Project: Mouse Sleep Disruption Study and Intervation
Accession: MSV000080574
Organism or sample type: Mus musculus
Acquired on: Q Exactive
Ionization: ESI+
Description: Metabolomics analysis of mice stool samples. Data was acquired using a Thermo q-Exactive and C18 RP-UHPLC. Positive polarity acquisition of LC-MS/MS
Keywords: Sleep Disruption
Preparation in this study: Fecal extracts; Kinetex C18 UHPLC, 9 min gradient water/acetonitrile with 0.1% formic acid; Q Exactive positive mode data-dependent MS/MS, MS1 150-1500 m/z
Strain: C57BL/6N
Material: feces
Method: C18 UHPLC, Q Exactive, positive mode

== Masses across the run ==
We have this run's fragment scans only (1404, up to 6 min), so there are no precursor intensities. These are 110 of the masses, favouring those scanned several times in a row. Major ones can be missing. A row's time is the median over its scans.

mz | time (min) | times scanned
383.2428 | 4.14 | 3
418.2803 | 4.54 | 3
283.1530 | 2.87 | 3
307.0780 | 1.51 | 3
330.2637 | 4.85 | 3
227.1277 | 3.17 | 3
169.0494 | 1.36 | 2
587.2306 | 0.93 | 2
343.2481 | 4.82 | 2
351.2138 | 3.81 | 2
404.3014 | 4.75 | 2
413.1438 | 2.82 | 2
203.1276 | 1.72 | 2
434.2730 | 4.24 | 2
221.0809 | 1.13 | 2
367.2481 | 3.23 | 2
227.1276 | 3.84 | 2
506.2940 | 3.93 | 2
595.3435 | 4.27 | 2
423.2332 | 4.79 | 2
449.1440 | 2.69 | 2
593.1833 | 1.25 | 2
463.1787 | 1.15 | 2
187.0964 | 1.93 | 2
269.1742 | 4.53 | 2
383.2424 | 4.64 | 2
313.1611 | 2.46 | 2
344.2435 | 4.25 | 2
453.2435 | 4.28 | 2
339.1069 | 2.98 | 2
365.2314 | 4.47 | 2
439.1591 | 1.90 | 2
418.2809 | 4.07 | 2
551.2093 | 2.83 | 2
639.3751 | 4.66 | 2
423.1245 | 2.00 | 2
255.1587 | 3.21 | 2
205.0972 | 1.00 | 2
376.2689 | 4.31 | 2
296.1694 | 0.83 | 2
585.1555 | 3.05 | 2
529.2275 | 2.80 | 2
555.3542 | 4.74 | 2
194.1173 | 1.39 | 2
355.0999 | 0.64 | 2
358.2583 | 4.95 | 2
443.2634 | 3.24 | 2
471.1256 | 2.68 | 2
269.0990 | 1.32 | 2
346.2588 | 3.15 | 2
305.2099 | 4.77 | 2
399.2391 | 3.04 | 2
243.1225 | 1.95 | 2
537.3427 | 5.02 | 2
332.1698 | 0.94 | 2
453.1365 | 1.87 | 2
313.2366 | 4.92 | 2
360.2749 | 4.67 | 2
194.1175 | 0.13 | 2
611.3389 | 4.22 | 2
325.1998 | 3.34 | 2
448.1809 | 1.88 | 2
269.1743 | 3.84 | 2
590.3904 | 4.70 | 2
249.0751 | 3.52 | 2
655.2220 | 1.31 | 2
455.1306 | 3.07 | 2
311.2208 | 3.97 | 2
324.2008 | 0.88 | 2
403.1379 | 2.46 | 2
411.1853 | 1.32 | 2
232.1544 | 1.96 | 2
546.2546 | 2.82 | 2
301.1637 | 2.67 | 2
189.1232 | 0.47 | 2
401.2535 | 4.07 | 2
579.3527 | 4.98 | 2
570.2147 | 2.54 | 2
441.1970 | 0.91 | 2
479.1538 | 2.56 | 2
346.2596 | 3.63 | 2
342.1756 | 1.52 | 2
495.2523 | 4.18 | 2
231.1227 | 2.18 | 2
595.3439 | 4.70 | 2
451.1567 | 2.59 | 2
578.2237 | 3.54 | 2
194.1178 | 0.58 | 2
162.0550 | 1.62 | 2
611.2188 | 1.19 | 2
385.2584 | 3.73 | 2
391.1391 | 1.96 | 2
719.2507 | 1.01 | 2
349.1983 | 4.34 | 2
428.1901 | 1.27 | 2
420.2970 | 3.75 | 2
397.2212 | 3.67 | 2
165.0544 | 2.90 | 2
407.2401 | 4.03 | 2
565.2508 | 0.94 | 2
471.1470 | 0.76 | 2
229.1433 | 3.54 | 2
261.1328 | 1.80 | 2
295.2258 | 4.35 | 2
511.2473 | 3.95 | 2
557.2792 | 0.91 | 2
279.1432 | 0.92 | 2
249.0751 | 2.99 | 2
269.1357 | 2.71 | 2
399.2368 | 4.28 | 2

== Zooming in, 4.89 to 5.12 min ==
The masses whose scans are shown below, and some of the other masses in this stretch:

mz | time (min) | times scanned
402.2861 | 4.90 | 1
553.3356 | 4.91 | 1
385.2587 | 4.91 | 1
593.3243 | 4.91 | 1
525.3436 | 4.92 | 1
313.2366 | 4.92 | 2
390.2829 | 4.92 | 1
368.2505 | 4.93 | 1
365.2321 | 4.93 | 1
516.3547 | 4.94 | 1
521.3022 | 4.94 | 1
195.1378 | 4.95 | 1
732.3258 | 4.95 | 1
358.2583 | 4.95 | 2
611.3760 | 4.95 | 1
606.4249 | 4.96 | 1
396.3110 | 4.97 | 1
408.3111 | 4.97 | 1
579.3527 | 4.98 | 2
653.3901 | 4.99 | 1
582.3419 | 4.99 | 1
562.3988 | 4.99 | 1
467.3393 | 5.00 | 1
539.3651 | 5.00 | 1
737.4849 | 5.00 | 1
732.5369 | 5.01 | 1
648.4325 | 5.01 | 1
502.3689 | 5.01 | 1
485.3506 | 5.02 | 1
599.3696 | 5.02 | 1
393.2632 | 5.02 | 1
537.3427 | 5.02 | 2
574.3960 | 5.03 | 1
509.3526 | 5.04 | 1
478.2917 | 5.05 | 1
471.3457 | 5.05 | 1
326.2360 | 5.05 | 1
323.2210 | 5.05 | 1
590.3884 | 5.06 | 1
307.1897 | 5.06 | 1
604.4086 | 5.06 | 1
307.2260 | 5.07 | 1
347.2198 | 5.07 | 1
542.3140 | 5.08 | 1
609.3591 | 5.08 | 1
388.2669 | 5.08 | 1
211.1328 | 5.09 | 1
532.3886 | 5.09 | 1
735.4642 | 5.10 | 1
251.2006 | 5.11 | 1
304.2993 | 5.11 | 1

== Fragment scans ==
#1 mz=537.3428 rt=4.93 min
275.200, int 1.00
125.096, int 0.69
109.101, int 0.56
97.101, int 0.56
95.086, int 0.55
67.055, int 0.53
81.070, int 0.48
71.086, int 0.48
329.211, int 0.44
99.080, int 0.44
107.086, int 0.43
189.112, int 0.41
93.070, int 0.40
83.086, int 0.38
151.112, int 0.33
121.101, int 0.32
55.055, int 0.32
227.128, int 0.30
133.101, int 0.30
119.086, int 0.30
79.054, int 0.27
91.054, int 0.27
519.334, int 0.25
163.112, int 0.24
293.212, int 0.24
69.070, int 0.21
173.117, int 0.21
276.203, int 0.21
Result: Losses from the precursor: H2O to 519.334. Tentative formulas, best first: C30H49O8+ 0.90. Top candidate: [M+H]+ of C30H48O8. Under C30H49O8+: assigned product ions: 519.334 C30H47O7+, 329.211 C21H29O3+, 293.212 C18H29O3+, 275.200 C18H27O2+, 227.128 C12H19O4+, 189.112 C9H17O4+, 173.117 C9H17O3+, 163.112 C11H15O+, 151.112 C10H15O+, 133.101 C10H13+, 125.096 C8H13O+, 121.101 C9H13+, 119.086 C9H11+, 109.101 C8H13+, 107.086 C8H11+, 99.080 C6H11O+, 97.101 C7H13+, 95.086 C7H11+, 93.070 C7H9+, 91.054 C7H7+, 83.086 C6H11+, 81.070 C6H9+, 79.054 C6H7+, 71.086 C5H11+, 69.070 C5H9+, 67.055 C5H7+, 55.055 C4H7+. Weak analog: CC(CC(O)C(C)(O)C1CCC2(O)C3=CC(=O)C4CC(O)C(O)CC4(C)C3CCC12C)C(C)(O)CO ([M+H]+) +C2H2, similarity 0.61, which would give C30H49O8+.

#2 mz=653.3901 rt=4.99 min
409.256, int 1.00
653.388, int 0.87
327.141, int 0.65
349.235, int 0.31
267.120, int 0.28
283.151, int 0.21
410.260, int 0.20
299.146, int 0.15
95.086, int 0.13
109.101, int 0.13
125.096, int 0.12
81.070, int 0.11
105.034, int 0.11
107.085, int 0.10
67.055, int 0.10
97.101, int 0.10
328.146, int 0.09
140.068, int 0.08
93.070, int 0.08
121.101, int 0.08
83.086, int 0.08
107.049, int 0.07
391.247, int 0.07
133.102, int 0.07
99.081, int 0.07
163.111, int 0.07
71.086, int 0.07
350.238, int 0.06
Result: Tentative composition C34H54N4NaO7+. The call may need more than this one scan. (p = 0.54).
Annotated peaks:
67.055 C5H7+
71.086 C5H11+
81.070 C6H9+
83.086 C6H11+
93.070 C7H9+
95.086 C7H11+
97.101 C7H13+
99.081 C6H11O+
105.034 C7H5O+
107.049 C7H7O+
107.085 C8H11+
109.101 C8H13+
121.101 C9H13+
125.096 C8H13O+
133.102 C10H13+
140.068 C5H11NNaO2+
163.111 C11H15O+
299.146 C13H24NaO6+
653.388 precursor

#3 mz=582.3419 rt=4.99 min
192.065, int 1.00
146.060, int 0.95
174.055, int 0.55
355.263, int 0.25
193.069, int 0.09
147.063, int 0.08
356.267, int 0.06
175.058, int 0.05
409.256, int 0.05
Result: C34H48NO7+; most likely C34H47NO7 as [M+H]+. No structure assigned. (p = 0.96). Class: Steroids and steroid derivatives.
Possible structures for C34H47NO7 [M+H]+ (probability):
CC(CCC(=O)O)C1CCC2C3C(O)CC4CC(OC(=O)CC5C(=O)Nc6ccccc65)CCC4(C)C3CC(O)C12C (in silico) (17%)
not listed (83%)
Annotated peaks:
146.060 C9H8NO+
174.055 C10H8NO2+
192.065 C10H10NO3+
355.263 C24H35O2+
409.256 C23H37O6+

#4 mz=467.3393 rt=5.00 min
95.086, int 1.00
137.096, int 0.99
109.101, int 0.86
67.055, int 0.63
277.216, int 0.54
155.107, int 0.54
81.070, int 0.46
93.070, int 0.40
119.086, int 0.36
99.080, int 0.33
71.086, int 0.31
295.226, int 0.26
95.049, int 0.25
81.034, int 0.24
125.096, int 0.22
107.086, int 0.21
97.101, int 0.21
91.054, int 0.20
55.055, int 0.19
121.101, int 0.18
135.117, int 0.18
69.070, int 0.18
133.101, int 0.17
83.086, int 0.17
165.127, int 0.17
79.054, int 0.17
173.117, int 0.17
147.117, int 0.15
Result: Tentative composition C27H47O6+. (p = 0.60).
Annotated peaks:
55.055 C4H7+
67.055 C5H7+
69.070 C5H9+
71.086 C5H11+
79.054 C6H7+
81.034 C5H5O+
81.070 C6H9+
83.086 C6H11+
91.054 C7H7+
93.070 C7H9+
95.049 C6H7O+
95.086 C7H11+
97.101 C7H13+
99.080 C6H11O+
107.086 C8H11+
109.101 C8H13+
119.086 C9H11+
121.101 C9H13+
125.096 C8H13O+
133.101 C10H13+
135.117 C10H15+
137.096 C9H13O+
147.117 C11H15+
155.107 C9H15O2+
165.127 C11H17O+
173.117 C9H17O3+
277.216 C18H29O2+
295.226 C18H31O3+

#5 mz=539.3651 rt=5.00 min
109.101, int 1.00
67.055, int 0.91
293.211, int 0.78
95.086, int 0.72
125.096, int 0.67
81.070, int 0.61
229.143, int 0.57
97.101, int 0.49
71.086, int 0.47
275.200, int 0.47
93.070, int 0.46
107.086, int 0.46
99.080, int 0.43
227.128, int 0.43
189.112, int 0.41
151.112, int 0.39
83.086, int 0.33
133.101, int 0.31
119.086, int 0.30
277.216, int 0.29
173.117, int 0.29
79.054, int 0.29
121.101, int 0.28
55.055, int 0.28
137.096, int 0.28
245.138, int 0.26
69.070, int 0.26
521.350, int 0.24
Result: Low-mass fragments fit 151.112 C10H15O+, 137.096 C9H13O+, 133.101 C10H13+, 121.101 C9H13+, 119.086 C9H11+, 109.101 C8H13+, 107.086 C8H11+, 97.101 C7H13+, 95.086 C7H11+, 93.070 C7H9+, 83.086 C6H11+, 81.070 C6H9+, 79.054 C6H7+, 71.086 C5H11+, 69.070 C5H9+, 67.055 C5H7+, 55.055 C4H7+.

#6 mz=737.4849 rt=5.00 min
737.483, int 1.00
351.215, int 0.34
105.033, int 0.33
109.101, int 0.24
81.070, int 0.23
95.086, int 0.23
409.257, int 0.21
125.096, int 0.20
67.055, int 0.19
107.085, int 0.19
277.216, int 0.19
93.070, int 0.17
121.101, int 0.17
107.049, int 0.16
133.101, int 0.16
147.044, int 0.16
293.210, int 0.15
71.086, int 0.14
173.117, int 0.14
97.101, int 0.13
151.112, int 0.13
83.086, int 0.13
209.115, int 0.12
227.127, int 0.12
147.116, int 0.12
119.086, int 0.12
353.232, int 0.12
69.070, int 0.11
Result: Low-mass fragments fit 173.117 C9H17O3+, 151.112 C10H15O+, 147.116 C11H15+, 133.101 C10H13+, 121.101 C9H13+, 119.086 C9H11+, 109.101 C8H13+, 107.085 C8H11+, 97.101 C7H13+, 95.086 C7H11+, 93.070 C7H9+, 83.086 C6H11+, 81.070 C6H9+, 71.086 C5H11+, 69.070 C5H9+, 67.055 C5H7+.

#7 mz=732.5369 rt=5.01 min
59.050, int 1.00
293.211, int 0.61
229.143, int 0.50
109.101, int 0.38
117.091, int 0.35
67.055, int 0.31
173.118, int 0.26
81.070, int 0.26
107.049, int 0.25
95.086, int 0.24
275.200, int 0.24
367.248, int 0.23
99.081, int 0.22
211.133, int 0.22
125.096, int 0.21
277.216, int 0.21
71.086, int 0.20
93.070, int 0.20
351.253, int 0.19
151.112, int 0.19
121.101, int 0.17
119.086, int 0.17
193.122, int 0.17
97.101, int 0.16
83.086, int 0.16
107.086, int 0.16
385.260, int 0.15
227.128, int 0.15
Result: Low-mass fragments fit 173.118 C9H17O3+, 151.112 C10H15O+, 125.096 C8H13O+, 121.101 C9H13+, 119.086 C9H11+, 109.101 C8H13+, 107.086 C8H11+, 107.049 C7H7O+, 99.081 C6H11O+, 97.101 C7H13+, 95.086 C7H11+, 93.070 C7H9+, 83.086 C6H11+, 81.070 C6H9+, 71.086 C5H11+, 67.055 C5H7+, 59.050 C3H7O+. Tentative formulas, best first: C43H74NO8+ 0.24.

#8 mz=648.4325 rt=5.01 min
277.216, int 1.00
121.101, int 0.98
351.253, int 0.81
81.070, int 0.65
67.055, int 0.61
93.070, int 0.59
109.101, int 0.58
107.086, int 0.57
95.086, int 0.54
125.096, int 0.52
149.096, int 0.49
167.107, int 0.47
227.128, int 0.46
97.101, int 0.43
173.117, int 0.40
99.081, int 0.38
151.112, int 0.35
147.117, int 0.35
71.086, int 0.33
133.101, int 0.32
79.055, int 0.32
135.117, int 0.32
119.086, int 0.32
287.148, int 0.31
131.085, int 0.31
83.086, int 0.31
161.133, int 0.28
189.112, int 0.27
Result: Low-mass fragments fit 161.133 C12H17+, 149.096 C10H13O+, 147.117 C11H15+, 135.117 C10H15+, 133.101 C10H13+, 131.085 C10H11+, 125.096 C8H13O+, 121.101 C9H13+, 119.086 C9H11+, 109.101 C8H13+, 107.086 C8H11+, 99.081 C6H11O+, 97.101 C7H13+, 95.086 C7H11+, 93.070 C7H9+, 83.086 C6H11+, 81.070 C6H9+, 79.055 C6H7+, 71.086 C5H11+, 67.055 C5H7+. Tentative formulas, best first: C33H62NO11+ 0.42.

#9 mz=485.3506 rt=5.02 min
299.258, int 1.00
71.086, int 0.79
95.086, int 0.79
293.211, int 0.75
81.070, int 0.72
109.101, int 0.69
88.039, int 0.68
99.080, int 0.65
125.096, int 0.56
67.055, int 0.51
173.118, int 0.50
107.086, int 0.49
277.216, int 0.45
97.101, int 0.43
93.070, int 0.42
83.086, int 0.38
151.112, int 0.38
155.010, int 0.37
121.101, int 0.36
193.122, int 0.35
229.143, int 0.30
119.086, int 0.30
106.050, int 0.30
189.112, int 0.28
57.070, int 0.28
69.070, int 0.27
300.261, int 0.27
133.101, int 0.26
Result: Low-mass fragments fit 173.118 C9H17O3+, 133.101 C10H13+, 121.101 C9H13+, 119.086 C9H11+, 109.101 C8H13+, 107.086 C8H11+, 106.050 C3H8NO3+, 97.101 C7H13+, 95.086 C7H11+, 93.070 C7H9+, 88.039 C3H6NO2+, 83.086 C6H11+, 81.070 C6H9+, 71.086 C5H11+, 69.070 C5H9+, 67.055 C5H7+, 57.070 C4H9+.

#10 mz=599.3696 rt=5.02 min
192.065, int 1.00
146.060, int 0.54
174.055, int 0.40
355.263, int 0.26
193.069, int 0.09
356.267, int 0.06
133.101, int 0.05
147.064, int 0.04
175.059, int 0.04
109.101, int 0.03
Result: Elutes with scan 3, and together they fit one molecule, C34H47NO7, as [M+H]+ there and [M+NH4]+ here. The ion is then C34H51N2O7+.
Possible structures for C34H47NO7 [M+NH4]+ (probability):
CC(CCC(=O)O)C1CCC2C3C(O)CC4CC(OC(=O)CC5C(=O)Nc6ccccc65)CCC4(C)C3CC(O)C12C (in silico) (15%)
not listed (85%)
Annotated peaks:
133.101 C10H13+
146.060 C9H8NO+
174.055 C10H8NO2+
192.065 C10H10NO3+
355.263 C24H35O2+

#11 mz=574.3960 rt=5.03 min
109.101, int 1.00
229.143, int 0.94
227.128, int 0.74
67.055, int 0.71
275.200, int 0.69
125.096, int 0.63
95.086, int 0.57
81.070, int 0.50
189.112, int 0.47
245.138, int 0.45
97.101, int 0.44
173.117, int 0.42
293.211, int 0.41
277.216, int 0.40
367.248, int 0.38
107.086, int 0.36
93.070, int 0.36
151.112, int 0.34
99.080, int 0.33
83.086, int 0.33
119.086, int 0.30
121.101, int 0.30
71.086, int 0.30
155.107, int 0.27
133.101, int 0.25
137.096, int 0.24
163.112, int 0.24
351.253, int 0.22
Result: C30H56NO9+; most likely C30H52O9 as [M+NH4]+. No structure assigned. (p = 0.75).
Annotated peaks:
67.055 C5H7+
71.086 C5H11+
81.070 C6H9+
83.086 C6H11+
93.070 C7H9+
95.086 C7H11+
97.101 C7H13+
99.080 C6H11O+
107.086 C8H11+
109.101 C8H13+
119.086 C9H11+
121.101 C9H13+
125.096 C8H13O+
133.101 C10H13+
137.096 C9H13O+
151.112 C10H15O+
155.107 C9H15O2+
163.112 C11H15O+
173.117 C9H17O3+
189.112 C9H17O4+
227.128 C12H19O4+
229.143 C12H21O4+
245.138 C12H21O5+
275.200 C18H27O2+
277.216 C18H29O2+
293.211 C18H29O3+
351.253 C21H35O4+
367.248 C21H35O5+

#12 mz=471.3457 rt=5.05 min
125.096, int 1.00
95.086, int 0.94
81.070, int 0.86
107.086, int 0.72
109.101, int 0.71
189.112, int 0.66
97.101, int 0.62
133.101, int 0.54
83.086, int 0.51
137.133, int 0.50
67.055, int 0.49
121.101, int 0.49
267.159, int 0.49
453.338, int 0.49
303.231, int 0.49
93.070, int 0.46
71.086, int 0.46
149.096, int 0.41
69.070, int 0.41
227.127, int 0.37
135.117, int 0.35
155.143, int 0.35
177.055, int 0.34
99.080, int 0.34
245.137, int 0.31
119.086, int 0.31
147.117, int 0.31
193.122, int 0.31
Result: Ion formula C30H47O4+; adduct and structure open. (p = 0.99).
Annotated peaks:
67.055 C5H7+
69.070 C5H9+
71.086 C5H11+
81.070 C6H9+
83.086 C6H11+
93.070 C7H9+
95.086 C7H11+
97.101 C7H13+
99.080 C6H11O+
107.086 C8H11+
109.101 C8H13+
119.086 C9H11+
121.101 C9H13+
125.096 C8H13O+
133.101 C10H13+
135.117 C10H15+
137.133 C10H17+
147.117 C11H15+
149.096 C10H13O+
155.143 C10H19O+
177.055 C10H9O3+
189.112 C9H17O4+
193.122 C12H17O2+
227.127 C12H19O4+
267.159 C15H23O4+
303.231 C20H31O2+
453.338 C30H45O3+

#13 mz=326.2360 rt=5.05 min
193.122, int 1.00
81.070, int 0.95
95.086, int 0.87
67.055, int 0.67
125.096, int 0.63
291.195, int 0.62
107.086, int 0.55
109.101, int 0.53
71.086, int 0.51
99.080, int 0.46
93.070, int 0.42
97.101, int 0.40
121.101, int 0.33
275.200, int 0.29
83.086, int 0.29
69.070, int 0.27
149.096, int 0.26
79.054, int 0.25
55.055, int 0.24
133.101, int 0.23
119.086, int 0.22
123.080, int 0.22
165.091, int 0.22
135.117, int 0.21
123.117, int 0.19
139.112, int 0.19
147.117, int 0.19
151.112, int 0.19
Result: Low-mass fragments fit 147.117 C11H15+, 135.117 C10H15+, 133.101 C10H13+, 123.117 C9H15+, 121.101 C9H13+, 119.086 C9H11+, 109.101 C8H13+, 107.086 C8H11+, 97.101 C7H13+, 95.086 C7H11+, 93.070 C7H9+, 83.086 C6H11+, 81.070 C6H9+, 79.054 C6H7+, 71.086 C5H11+, 69.070 C5H9+, 67.055 C5H7+, 55.055 C4H7+.

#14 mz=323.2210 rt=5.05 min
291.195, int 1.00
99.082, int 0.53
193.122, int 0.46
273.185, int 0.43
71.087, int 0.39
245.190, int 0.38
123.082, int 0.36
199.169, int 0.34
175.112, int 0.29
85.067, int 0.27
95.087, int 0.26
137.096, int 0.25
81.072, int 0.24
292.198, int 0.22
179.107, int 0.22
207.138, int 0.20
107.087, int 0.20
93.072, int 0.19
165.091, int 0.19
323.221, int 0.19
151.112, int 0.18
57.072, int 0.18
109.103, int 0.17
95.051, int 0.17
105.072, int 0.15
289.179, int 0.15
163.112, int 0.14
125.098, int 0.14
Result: Ion formula C19H31O4+; adduct and structure open. (p = 1.00).
Annotated peaks:
137.096 C9H13O+
151.112 C10H15O+
163.112 C11H15O+
165.091 C10H13O2+
175.112 C12H15O+
179.107 C11H15O2+
193.122 C12H17O2+
199.169 C12H23O2+
207.138 C13H19O2+
245.190 C17H25O+
273.185 C18H25O2+
289.179 C18H25O3+
291.195 C18H27O3+
323.221 precursor

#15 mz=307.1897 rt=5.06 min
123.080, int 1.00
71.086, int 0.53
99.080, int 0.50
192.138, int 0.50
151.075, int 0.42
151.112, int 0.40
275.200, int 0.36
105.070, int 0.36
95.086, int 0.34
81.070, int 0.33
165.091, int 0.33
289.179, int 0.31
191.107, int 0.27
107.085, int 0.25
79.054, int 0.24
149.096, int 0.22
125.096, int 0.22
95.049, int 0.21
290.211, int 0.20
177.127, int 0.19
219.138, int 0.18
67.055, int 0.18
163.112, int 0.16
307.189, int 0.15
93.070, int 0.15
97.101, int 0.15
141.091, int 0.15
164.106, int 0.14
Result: Ion formula C18H27O4+; adduct and structure open. Possibly formed in the source. (p = 0.90).
Annotated peaks:
67.055 C5H7+
71.086 C5H11+
79.054 C6H7+
81.070 C6H9+
93.070 C7H9+
95.049 C6H7O+
95.086 C7H11+
97.101 C7H13+
99.080 C6H11O+
105.070 C8H9+
107.085 C8H11+
123.080 C8H11O+
125.096 C8H13O+
141.091 C8H13O2+
149.096 C10H13O+
151.075 C9H11O2+
151.112 C10H15O+
163.112 C11H15O+
165.091 C10H13O2+
177.127 C12H17O+
191.107 C12H15O2+
219.138 C14H19O2+
289.179 C18H25O3+
307.189 precursor

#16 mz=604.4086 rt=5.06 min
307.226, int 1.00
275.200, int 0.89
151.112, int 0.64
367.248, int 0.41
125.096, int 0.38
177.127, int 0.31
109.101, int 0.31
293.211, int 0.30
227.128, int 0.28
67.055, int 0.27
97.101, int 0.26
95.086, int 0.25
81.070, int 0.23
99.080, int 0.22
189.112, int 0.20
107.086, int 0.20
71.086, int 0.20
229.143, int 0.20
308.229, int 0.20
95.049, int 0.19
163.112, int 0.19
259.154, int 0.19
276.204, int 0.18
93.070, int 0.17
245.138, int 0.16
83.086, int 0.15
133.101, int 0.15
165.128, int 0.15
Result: Low-mass fragments fit 165.128 C11H17O+, 163.112 C11H15O+, 151.112 C10H15O+, 133.101 C10H13+, 109.101 C8H13+, 107.086 C8H11+, 97.101 C7H13+, 95.086 C7H11+, 93.070 C7H9+, 83.086 C6H11+, 81.070 C6H9+, 71.086 C5H11+, 67.055 C5H7+.

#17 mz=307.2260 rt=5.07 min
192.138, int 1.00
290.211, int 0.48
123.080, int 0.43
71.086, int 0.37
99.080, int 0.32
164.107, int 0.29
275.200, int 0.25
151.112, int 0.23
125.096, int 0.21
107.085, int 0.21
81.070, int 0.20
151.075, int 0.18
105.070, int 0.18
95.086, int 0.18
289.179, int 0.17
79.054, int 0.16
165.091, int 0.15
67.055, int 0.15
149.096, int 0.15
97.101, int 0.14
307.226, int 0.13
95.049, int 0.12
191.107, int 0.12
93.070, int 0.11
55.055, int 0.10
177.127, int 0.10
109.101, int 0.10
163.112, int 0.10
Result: Ion formula C19H31O3+; adduct and structure open. (p = 1.00).
Annotated peaks:
55.055 C4H7+
67.055 C5H7+
71.086 C5H11+
79.054 C6H7+
81.070 C6H9+
93.070 C7H9+
95.049 C6H7O+
95.086 C7H11+
97.101 C7H13+
99.080 C6H11O+
105.070 C8H9+
107.085 C8H11+
109.101 C8H13+
123.080 C8H11O+
125.096 C8H13O+
149.096 C10H13O+
151.075 C9H11O2+
151.112 C10H15O+
163.112 C11H15O+
165.091 C10H13O2+
177.127 C12H17O+
191.107 C12H15O2+
275.200 C18H27O2+
307.226 precursor

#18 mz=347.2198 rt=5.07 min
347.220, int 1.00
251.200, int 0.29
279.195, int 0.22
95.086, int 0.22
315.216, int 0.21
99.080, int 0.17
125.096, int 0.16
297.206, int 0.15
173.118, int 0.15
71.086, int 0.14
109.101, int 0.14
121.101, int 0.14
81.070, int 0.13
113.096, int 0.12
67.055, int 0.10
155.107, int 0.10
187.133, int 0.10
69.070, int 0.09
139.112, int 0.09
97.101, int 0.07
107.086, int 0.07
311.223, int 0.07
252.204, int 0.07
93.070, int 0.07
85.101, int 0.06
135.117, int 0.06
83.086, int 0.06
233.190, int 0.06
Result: C19H32NaO4+; most likely C19H32O4 as [M+Na]+. No structure assigned. A better scan would help confirm this. (p = 0.73).
Annotated peaks:
67.055 C5H7+
69.070 C5H9+
71.086 C5H11+
81.070 C6H9+
83.086 C6H11+
85.101 C6H13+
93.070 C7H9+
95.086 C7H11+
97.101 C7H13+
99.080 C6H11O+
107.086 C8H11+
109.101 C8H13+
113.096 C7H13O+
121.101 C9H13+
125.096 C8H13O+
135.117 C10H15+
139.112 C9H15O+
155.107 C9H15O2+
173.118 C9H17O3+
187.133 C10H19O3+
233.190 C16H25O+
251.200 C16H27O2+
279.195 C17H27O3+
297.206 C17H29O4+
311.223 C18H31O4+
347.220 precursor

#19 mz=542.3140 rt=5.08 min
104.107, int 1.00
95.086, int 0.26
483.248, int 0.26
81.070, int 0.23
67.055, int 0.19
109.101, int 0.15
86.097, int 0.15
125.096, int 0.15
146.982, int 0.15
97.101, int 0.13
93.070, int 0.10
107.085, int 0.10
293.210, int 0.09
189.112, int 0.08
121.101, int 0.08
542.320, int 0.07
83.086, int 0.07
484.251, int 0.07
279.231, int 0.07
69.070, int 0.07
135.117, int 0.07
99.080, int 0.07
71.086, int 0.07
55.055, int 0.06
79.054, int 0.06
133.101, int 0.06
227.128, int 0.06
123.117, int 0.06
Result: Tentative composition C28H48NO7S+. (p = 0.57).
Annotated peaks:
55.055 C4H7+
67.055 C5H7+
69.070 C5H9+
71.086 C5H11+
79.054 C6H7+
81.070 C6H9+
83.086 C6H11+
86.097 C5H12N+
93.070 C7H9+
95.086 C7H11+
97.101 C7H13+
99.080 C6H11O+
104.107 C5H14NO+
107.085 C8H11+
109.101 C8H13+
121.101 C9H13+
123.117 C9H15+
125.096 C8H13O+
133.101 C10H13+
135.117 C10H15+
189.112 C9H17O4+
227.128 C12H19O4+
279.231 C18H31O2+
293.210 C18H29O3+
542.320 precursor

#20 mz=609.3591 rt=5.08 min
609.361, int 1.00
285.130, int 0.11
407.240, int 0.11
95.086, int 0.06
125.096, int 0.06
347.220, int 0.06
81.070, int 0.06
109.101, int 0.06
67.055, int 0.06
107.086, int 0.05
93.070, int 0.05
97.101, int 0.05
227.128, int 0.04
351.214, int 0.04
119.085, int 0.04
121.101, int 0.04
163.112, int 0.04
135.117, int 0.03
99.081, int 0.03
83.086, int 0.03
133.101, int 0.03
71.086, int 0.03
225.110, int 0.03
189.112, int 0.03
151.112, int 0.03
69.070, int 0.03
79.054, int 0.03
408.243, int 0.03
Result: Low-mass fragments fit 163.112 C11H15O+, 135.117 C10H15+, 133.101 C10H13+, 121.101 C9H13+, 119.085 C9H11+, 109.101 C8H13+, 107.086 C8H11+, 99.081 C6H11O+, 97.101 C7H13+, 95.086 C7H11+, 93.070 C7H9+, 83.086 C6H11+, 81.070 C6H9+, 79.054 C6H7+, 71.086 C5H11+, 69.070 C5H9+, 67.055 C5H7+. Tentative formulas, best first: C31H54NaO10+ 0.14.

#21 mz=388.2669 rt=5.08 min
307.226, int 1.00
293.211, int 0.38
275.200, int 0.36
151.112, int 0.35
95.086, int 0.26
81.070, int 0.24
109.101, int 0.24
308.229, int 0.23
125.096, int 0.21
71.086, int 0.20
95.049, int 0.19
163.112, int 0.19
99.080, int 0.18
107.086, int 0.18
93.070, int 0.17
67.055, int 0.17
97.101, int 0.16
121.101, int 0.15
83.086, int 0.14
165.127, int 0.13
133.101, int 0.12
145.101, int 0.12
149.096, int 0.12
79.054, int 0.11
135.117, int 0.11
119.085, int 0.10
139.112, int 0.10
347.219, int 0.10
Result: Low-mass fragments fit 163.112 C11H15O+, 151.112 C10H15O+, 149.096 C10H13O+, 145.101 C11H13+, 135.117 C10H15+, 133.101 C10H13+, 121.101 C9H13+, 119.085 C9H11+, 109.101 C8H13+, 107.086 C8H11+, 97.101 C7H13+, 95.086 C7H11+, 95.049 C6H7O+, 93.070 C7H9+, 83.086 C6H11+, 81.070 C6H9+, 79.054 C6H7+, 71.086 C5H11+, 67.055 C5H7+. Tentative formulas, best first: C20H38NO6+ 0.24.

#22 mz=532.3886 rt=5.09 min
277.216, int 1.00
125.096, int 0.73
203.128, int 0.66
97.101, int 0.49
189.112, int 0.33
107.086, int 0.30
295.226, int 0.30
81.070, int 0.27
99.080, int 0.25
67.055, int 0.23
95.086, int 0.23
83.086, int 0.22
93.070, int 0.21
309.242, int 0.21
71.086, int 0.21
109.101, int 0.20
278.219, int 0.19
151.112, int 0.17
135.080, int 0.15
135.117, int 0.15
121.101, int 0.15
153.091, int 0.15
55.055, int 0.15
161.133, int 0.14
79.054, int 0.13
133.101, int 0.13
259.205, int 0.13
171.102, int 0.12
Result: Low-mass fragments fit 161.133 C12H17+, 151.112 C10H15O+, 135.117 C10H15+, 133.101 C10H13+, 121.101 C9H13+, 109.101 C8H13+, 107.086 C8H11+, 99.080 C6H11O+, 97.101 C7H13+, 95.086 C7H11+, 93.070 C7H9+, 83.086 C6H11+, 81.070 C6H9+, 79.054 C6H7+, 71.086 C5H11+, 67.055 C5H7+, 55.055 C4H7+.

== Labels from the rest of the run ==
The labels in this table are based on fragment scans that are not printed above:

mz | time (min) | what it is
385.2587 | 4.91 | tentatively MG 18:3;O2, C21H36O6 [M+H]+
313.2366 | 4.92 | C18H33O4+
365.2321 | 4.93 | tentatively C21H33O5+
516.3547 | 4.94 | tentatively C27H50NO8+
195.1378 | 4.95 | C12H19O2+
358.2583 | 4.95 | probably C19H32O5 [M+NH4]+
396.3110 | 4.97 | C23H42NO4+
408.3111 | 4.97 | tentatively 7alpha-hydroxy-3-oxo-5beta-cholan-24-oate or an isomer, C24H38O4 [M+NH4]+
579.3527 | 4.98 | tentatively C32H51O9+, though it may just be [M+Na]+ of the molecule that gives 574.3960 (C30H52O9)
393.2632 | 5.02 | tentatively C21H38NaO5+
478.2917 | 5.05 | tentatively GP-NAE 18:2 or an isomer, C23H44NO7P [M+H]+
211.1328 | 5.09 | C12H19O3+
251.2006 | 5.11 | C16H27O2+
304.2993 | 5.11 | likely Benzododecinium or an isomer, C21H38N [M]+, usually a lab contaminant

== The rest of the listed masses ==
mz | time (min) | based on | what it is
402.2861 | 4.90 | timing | probably [M+NH4]+ of the molecule that gives 385.2587 (tentatively MG 18:3;O2)
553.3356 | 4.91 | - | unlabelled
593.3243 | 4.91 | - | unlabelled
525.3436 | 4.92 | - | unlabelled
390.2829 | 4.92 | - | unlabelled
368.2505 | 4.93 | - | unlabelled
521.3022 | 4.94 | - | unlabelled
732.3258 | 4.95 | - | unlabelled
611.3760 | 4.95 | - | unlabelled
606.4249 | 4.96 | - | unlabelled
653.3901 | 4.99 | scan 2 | tentatively C34H54N4NaO7+
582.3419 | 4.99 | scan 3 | probably C34H47NO7 [M+H]+
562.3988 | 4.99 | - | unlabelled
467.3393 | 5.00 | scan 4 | tentatively C27H47O6+
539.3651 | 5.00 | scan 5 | unlabelled
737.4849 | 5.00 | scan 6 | unlabelled
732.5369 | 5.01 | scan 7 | unlabelled
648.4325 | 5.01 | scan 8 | unlabelled
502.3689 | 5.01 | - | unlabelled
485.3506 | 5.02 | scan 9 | unlabelled
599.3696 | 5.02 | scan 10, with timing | probably [M+NH4]+ of the molecule that gives 582.3419 (C34H47NO7)
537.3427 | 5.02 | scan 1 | unlabelled
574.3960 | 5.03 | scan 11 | probably C30H52O9 [M+NH4]+
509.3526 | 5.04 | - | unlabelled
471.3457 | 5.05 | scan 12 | C30H47O4+
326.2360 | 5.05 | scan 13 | unlabelled
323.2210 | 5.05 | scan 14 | C19H31O4+
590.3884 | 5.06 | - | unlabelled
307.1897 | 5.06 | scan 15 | probably C18H27O4+
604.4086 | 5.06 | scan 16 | unlabelled
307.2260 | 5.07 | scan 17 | C19H31O3+
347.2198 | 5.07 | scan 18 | probably C19H32O4 [M+Na]+
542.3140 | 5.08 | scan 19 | tentatively C28H48NO7S+
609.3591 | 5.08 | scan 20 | unlabelled
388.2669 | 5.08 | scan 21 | unlabelled
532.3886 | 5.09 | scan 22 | unlabelled
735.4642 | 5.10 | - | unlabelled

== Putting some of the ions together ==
- At 4.91 min, 2 masses probably come from one molecule, tentatively MG 18:3;O2 (C21H36O6): 385.2587 [M+H]+ and 402.2861 [M+NH4]+.
- At 4.99 min, 2 masses probably come from one molecule, C34H47NO7: 582.3419 [M+H]+ and 599.3696 [M+NH4]+.